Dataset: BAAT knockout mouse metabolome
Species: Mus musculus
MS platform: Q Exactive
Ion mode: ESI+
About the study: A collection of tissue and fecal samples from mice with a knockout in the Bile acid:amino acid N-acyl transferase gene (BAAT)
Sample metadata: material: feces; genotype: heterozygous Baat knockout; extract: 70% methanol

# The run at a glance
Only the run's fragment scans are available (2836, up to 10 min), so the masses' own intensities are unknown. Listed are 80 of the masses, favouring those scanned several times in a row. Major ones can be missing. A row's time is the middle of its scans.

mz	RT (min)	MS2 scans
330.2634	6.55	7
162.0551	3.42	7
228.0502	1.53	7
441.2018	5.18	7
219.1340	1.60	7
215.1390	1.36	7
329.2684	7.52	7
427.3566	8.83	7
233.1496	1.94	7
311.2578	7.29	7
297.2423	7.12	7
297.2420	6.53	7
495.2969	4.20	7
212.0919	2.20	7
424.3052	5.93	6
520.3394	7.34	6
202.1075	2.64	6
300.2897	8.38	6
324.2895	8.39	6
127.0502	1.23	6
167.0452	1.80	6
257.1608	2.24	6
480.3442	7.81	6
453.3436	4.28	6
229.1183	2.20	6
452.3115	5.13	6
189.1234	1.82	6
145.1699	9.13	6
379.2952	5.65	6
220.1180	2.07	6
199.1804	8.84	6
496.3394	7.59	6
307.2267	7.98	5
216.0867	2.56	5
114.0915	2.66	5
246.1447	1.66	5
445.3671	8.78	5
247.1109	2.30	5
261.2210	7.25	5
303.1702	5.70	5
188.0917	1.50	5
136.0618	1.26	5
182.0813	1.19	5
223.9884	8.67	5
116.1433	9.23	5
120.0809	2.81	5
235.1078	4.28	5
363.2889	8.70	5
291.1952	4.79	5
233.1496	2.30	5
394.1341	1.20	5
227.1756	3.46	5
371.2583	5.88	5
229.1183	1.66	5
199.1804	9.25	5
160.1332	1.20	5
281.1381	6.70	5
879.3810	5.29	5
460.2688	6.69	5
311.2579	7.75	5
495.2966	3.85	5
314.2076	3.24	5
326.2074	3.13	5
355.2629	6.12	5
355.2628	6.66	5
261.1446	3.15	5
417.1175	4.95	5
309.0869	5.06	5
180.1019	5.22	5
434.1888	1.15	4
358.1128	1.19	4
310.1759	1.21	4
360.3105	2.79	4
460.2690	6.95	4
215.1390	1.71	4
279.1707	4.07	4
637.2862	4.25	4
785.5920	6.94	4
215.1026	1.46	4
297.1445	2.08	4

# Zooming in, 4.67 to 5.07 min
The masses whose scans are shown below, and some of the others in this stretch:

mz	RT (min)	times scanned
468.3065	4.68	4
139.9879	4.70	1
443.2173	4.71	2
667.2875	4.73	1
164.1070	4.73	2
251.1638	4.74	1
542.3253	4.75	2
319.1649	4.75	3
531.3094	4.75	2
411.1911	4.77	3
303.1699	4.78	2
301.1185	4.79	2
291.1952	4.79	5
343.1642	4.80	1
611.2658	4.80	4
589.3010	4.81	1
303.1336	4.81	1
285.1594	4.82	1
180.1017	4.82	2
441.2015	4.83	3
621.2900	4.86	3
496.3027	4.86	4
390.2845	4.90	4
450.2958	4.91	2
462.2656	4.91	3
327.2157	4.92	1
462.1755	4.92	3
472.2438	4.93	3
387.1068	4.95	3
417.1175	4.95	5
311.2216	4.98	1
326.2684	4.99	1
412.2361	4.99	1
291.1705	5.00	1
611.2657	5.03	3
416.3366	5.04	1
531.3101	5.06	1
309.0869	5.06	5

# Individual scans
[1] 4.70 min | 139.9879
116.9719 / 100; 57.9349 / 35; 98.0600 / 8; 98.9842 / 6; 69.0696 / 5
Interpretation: Likely inorganic or metal-containing ion.

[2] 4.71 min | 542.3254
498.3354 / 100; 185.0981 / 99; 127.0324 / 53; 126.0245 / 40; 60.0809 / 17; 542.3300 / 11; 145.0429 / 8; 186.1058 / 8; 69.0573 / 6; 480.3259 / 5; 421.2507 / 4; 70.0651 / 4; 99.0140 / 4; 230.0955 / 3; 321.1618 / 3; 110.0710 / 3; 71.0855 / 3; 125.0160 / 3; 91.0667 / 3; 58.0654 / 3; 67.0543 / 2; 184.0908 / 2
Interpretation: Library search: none. Formula: undetermined. Neutral losses: CO2 to 498.3354. Fragments with one fitting formula: 60.0809 C3H10N+.

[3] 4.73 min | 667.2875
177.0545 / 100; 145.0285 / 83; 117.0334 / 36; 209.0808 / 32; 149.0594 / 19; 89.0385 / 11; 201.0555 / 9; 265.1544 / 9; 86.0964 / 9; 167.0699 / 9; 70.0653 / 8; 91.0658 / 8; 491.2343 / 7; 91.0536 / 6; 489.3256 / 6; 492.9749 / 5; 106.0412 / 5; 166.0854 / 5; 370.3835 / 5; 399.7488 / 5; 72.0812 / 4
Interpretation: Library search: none. Formula: undetermined. Fragments with one fitting formula: 91.0536 C7H7+, 89.0385 C7H5+, 86.0964 C5H12N+, 70.0653 C4H8N+.

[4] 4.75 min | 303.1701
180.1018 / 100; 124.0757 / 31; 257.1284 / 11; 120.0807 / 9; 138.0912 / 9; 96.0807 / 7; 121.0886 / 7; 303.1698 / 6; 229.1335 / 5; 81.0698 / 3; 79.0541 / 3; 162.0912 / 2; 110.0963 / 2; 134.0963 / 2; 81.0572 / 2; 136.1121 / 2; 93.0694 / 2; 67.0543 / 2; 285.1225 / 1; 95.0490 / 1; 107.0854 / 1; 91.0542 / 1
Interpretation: Ion formula probably C17H23N2O3+.
Peak assignments: 96.0807 C6H10N+ | 120.0807 C8H10N+ | 124.0757 C7H10NO+ | 138.0912 C8H12NO+ | 180.1018 C10H14NO2+ | 229.1335 C14H17N2O+ (C3H6O2 lost) | 257.1284 C15H17N2O2+ (C2H6O lost) | 303.1698 precursor

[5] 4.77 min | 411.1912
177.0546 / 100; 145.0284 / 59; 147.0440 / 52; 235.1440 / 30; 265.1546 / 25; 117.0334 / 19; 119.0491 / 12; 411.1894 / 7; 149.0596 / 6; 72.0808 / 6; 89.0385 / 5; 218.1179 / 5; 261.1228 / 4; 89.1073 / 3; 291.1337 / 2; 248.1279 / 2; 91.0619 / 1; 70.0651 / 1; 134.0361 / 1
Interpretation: [M+H]+ of C23H26N2O5, probably COc1cc(C=CC(=O)NCCCCNC(=O)C=Cc2ccc(O)cc2)ccc1O. Likely class: Cinnamic acids and derivatives.
Peak assignments: 72.0808 C4H10N+ | 89.0385 C7H5+ | 117.0334 C8H5O+ | 119.0491 C8H7O+ (*C=Cc1ccc(O)cc1) | 145.0284 C9H5O2+ | 147.0440 C9H7O2+ coumaroyl acylium | 149.0596 C9H9O2+ | 177.0546 C10H9O3+ feruloyl acylium | 218.1179 C13H16NO2+ (*CCCCNC(=O)C=Cc1ccc(O)cc1) | 235.1440 C13H19N2O2+ (*NCCCCNC(=O)C=Cc1ccc(O)cc1) | 265.1546 C14H21N2O3+ | 411.1894 precursor
Chance of each structure for C23H26N2O5 [M+H]+: 0.73 COc1cc(C=CC(=O)NCCCCNC(=O)C=Cc2ccc(O)cc2)ccc1O | 0.04 Coumaroyl feruloylputrescine, COc1cc(C=CC(=O)N(CCCCN)C(=O)C=Cc2ccc(O)cc2)ccc1O | 0.23 other

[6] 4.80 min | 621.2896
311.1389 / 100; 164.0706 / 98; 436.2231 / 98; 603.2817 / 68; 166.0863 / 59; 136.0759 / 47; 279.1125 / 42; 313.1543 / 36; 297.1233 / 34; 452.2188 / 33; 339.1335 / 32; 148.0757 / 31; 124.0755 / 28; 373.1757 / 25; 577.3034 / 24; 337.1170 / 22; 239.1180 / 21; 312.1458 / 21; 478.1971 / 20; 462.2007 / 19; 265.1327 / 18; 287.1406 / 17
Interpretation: Ion C33H41N4O8+, likely [M+H]+ of C33H40N4O8; structure open.
Peak assignments: 124.0755 C7H10NO+ | 136.0759 C8H10NO+ | 148.0757 C9H10NO+ | 164.0706 C9H10NO2+ | 166.0863 C9H12NO2+ | 239.1180 C15H15N2O+ | 265.1327 C17H17N2O+ | 279.1125 C17H15N2O2+ | 287.1406 C19H17N3+• | 297.1233 C17H17N2O3+ | 311.1389 C18H19N2O3+ | 312.1458 C18H20N2O3+• | 313.1543 C18H21N2O3+ | 337.1170 C19H17N2O4+ | 339.1335 C19H19N2O4+ | 373.1757 C20H25N2O5+ | 436.2231 C25H30N3O4+ | 452.2188 C25H30N3O5+ | 462.2007 C26H28N3O5+ | 478.1971 C26H28N3O6+ | 577.3034 C32H41N4O6+ (CO2 lost) | 603.2817 C33H39N4O7+ (H2O lost)

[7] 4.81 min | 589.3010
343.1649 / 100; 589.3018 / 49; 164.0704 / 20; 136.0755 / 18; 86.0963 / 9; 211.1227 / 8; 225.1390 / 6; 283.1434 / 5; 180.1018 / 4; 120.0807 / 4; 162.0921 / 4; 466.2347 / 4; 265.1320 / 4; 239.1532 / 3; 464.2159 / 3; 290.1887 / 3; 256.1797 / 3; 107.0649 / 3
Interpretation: Tentatively C=CC1=C(C)C(CC2=NC(=Cc3[nH]c(CC4NC(=O)C(C)=C4CC)c(C)c3CCC(=O)O)C(CCC(=O)O)=C2C)NC1=O (C33H40N4O6, [M+H]+). Likely class: Tetrapyrroles and derivatives.
Peak assignments: 86.0963 C5H12N+ | 120.0807 C8H10N+ | 136.0755 C8H10NO+ | 164.0704 C9H10NO2+ | 180.1018 C10H14NO2+ | 211.1227 C14H15N2+ | 225.1390 C15H17N2+ | 283.1434 C17H19N2O2+ | 343.1649 C19H23N2O4+ | 589.3018 precursor
Chance of each structure for C33H40N4O6 [M+H]+: 0.63 C=CC1=C(C)C(CC2=NC(=Cc3[nH]c(CC4NC(=O)C(C)=C4CC)c(C)c3CCC(=O)O)C(CCC(=O)O)=C2C)NC1=O | 0.37 other

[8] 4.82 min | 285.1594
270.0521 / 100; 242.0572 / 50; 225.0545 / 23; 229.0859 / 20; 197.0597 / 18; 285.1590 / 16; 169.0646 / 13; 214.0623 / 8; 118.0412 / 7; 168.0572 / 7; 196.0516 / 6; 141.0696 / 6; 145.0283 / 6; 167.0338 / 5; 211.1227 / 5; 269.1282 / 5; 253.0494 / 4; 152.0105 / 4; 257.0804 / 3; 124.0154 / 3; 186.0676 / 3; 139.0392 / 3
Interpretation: Likely calcium adduct ion: CaC11H28NO3Na+.

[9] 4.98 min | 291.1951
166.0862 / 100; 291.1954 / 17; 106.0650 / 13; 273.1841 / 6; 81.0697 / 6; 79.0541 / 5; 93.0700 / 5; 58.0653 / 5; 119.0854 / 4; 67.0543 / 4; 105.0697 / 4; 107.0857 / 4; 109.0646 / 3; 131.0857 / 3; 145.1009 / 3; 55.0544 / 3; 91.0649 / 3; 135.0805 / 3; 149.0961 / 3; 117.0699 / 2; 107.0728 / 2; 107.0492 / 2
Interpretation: The ion is C18H27O3+. Some main peaks are unassigned, so the spectrum may be mixed.

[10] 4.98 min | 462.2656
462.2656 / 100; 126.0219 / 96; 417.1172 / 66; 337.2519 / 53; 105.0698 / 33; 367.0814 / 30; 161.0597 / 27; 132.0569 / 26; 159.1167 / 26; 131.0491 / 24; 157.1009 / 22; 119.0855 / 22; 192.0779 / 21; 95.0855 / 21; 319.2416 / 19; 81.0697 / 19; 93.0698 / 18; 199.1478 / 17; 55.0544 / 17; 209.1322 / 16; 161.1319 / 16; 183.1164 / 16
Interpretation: Ion formula probably C26H40NO4S+.
Peak assignments: 55.0544 C4H7+ | 81.0697 C6H9+ | 93.0698 C7H9+ | 95.0855 C7H11+ | 105.0698 C8H9+ | 119.0855 C9H11+ | 126.0219 C2H8NO3S+ | 131.0491 C9H7O+ | 132.0569 C9H8O+• | 157.1009 C12H13+ | 159.1167 C12H15+ | 161.0597 C10H9O2+ | 161.1319 C12H17+ | 183.1164 C14H15+ | 192.0779 C11H12O3+• | 199.1478 C15H19+ | 209.1322 C16H17+ | 319.2416 C24H31+ | 337.2519 C24H33O+ | 462.2656 precursor

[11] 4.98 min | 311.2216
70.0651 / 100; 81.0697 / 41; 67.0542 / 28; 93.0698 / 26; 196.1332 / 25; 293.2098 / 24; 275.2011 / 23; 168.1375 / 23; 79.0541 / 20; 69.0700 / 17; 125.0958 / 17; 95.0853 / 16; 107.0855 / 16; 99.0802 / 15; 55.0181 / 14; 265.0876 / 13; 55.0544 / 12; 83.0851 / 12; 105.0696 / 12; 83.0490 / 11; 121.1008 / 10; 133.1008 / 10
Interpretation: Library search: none. Formula: undetermined. Neutral losses: 2 H2O to 275.2011. Fragments with one fitting formula: 133.1008 C10H13+, 125.0958 C8H13O+, 121.1008 C9H13+, 107.0855 C8H11+, 105.0696 C8H9+, 99.0802 C6H11O+, 95.0853 C7H11+, 93.0698 C7H9+, 83.0851 C6H11+, 83.0490 C5H7O+, 81.0697 C6H9+, 79.0541 C6H7+, 70.0651 C4H8N+, 69.0700 C5H9+, 67.0542 C5H7+, 55.0544 C4H7+, 55.0181 C3H3O+. Commonly read as 70.0651 (proline immonium), though other structures fit.

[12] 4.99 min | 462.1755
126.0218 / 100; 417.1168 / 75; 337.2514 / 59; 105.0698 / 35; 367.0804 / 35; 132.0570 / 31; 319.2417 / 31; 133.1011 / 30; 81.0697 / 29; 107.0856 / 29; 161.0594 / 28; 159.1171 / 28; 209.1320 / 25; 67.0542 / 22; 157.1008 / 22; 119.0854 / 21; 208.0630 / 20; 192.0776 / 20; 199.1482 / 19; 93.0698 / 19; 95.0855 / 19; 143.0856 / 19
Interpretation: Ion C23H28NO9+, likely [M+NH4]+ of C23H24O9; structure open. This scan alone may not settle the call.
Peak assignments: 67.0542 C5H7+ | 81.0697 C6H9+ | 93.0698 C7H9+ | 95.0855 C7H11+ | 105.0698 C8H9+ | 107.0856 C8H11+ | 119.0854 C9H11+ | 132.0570 C9H8O+• | 133.1011 C10H13+ | 143.0856 C11H11+ | 157.1008 C12H13+ | 159.1171 C12H15+ | 161.0594 C10H9O2+ | 192.0776 C11H12O3+• | 199.1482 C15H19+ | 209.1320 C16H17+ | 367.0804 C20H15O7+ | 417.1168 C21H21O9+ (C2H7N lost)
Chance of each structure for C23H24O9 [M+NH4]+: 0.13 CCOc1c(OC)cc(C2Oc3c(OC)cc4ccc(=O)oc4c3OC2CO)cc1OC (in silico) | 0.87 other

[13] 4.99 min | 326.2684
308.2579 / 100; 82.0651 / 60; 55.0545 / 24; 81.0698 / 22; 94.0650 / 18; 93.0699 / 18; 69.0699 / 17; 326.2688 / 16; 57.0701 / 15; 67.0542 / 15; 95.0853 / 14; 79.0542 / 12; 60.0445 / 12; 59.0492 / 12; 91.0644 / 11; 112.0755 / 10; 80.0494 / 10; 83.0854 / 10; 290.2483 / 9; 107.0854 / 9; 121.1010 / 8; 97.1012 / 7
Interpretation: A weak lead: SPB 19:3;O3, C19H35NO3, [M+H]+.
Peak assignments: 55.0545 C4H7+ | 57.0701 C4H9+ | 59.0492 C3H7O+ | 60.0445 C2H6NO+ | 67.0542 C5H7+ | 69.0699 C5H9+ | 79.0542 C6H7+ | 80.0494 C5H6N+ | 81.0698 C6H9+ | 82.0651 C5H8N+ | 83.0854 C6H11+ | 93.0699 C7H9+ | 94.0650 C6H8N+ | 95.0853 C7H11+ | 97.1012 C7H13+ | 107.0854 C8H11+ | 112.0755 C6H10NO+ | 121.1010 C9H13+ | 290.2483 C19H32NO+ (2 H2O lost) | 308.2579 C19H34NO2+ (H2O lost) | 326.2688 precursor

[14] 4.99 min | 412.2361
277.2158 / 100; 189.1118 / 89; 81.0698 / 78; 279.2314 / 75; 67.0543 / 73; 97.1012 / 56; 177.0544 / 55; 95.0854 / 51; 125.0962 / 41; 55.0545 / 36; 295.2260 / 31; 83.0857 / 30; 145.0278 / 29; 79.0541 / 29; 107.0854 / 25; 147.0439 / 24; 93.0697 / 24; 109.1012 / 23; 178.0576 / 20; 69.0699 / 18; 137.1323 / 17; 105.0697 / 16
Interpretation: Ion C18H38NO7S+, likely [M+NH4]+ of C18H34O7S; structure open.
Peak assignments: 55.0545 C4H7+ | 67.0543 C5H7+ | 69.0699 C5H9+ | 79.0541 C6H7+ | 81.0698 C6H9+ | 83.0857 C6H11+ | 93.0697 C7H9+ | 95.0854 C7H11+ | 97.1012 C7H13+ | 105.0697 C8H9+ | 107.0854 C8H11+ | 109.1012 C8H13+ | 125.0962 C8H13O+ | 137.1323 C10H17+ | 145.0278 C9H5O2+ | 147.0439 C9H7O2+ | 177.0544 C10H9O3+ | 189.1118 C9H17O4+

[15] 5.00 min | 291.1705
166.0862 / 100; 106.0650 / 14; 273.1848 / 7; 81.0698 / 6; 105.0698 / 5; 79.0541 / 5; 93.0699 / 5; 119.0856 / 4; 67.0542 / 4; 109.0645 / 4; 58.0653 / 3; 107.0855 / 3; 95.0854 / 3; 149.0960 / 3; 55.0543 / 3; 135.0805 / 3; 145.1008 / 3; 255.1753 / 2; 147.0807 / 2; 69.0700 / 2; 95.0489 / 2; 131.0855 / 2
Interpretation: Ion formula probably C16H23N2O3+. This spectrum alone may not be enough to confirm it.
Peak assignments: 67.0542 C5H7+ | 79.0541 C6H7+ | 81.0698 C6H9+ | 93.0699 C7H9+ | 105.0698 C8H9+ | 106.0650 C7H8N+ | 119.0856 C9H11+ | 166.0862 C9H12NO2+

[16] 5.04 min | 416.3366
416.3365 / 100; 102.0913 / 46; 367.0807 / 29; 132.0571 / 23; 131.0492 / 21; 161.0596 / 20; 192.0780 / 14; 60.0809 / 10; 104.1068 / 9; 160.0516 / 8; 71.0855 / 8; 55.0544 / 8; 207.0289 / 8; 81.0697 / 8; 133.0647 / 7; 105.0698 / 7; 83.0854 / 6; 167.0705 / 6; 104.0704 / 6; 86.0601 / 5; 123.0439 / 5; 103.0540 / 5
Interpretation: Ion formula probably C23H46NO5+. This scan alone may not settle the call.
Peak assignments: 55.0544 C4H7+ | 60.0809 C3H10N+ | 71.0855 C5H11+ | 81.0697 C6H9+ | 83.0854 C6H11+ | 86.0601 C4H8NO+ | 102.0913 C5H12NO+ | 103.0540 C8H7+ | 104.0704 C4H10NO2+ | 104.1068 C5H14NO+ | 105.0698 C8H9+ | 123.0439 C7H7O2+ | 131.0492 C9H7O+ | 132.0571 C9H8O+• | 133.0647 C9H9O+ | 161.0596 C10H9O2+ | 167.0705 C9H11O3+ | 416.3365 precursor

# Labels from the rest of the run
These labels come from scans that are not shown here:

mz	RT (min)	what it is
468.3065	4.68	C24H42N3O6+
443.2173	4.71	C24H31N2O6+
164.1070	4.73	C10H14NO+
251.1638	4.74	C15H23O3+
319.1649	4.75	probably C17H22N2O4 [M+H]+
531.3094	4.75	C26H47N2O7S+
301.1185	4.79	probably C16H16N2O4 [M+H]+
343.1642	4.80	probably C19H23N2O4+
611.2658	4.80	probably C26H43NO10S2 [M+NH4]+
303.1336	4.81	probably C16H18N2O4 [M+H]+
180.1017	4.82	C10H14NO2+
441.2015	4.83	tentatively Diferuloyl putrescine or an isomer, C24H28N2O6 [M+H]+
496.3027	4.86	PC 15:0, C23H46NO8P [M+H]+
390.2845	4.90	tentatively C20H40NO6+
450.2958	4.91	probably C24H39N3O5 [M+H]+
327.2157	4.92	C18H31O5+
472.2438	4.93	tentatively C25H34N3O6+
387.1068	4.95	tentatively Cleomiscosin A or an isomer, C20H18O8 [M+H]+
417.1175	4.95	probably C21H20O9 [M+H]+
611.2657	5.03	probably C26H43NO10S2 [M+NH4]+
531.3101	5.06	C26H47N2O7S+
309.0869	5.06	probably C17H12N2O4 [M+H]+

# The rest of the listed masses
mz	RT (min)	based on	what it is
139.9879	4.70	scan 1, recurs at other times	probably an inorganic or metal-containing ion (perhaps background, or a peak's tail)
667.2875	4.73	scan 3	no label
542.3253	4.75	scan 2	no label
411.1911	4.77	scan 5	likely COc1cc(C=CC(=O)NCCCCNC(=O)C=Cc2ccc(O)cc2)ccc1O, C23H26N2O5 [M+H]+
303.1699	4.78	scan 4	tentatively C17H23N2O3+
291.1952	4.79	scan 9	probably C18H27O3+ (the spectrum may be mixed)
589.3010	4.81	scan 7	tentatively C=CC1=C(C)C(CC2=NC(=Cc3[nH]c(CC4NC(=O)C(C)=C4CC)c(C)c3CCC(=O)O)C(CCC(=O)O)=C2C)NC1=O, C33H40N4O6 [M+H]+
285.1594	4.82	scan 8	probably a calcium adduct ion
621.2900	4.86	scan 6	probably C33H40N4O8 [M+H]+
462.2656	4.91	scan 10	tentatively C26H40NO4S+
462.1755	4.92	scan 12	probably C23H24O9 [M+NH4]+
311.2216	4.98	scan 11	no label
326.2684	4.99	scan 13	tentatively SPB 19:3;O3, C19H35NO3 [M+H]+
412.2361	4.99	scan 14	probably C18H34O7S [M+NH4]+
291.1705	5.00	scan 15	tentatively C16H23N2O3+
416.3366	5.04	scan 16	tentatively C23H46NO5+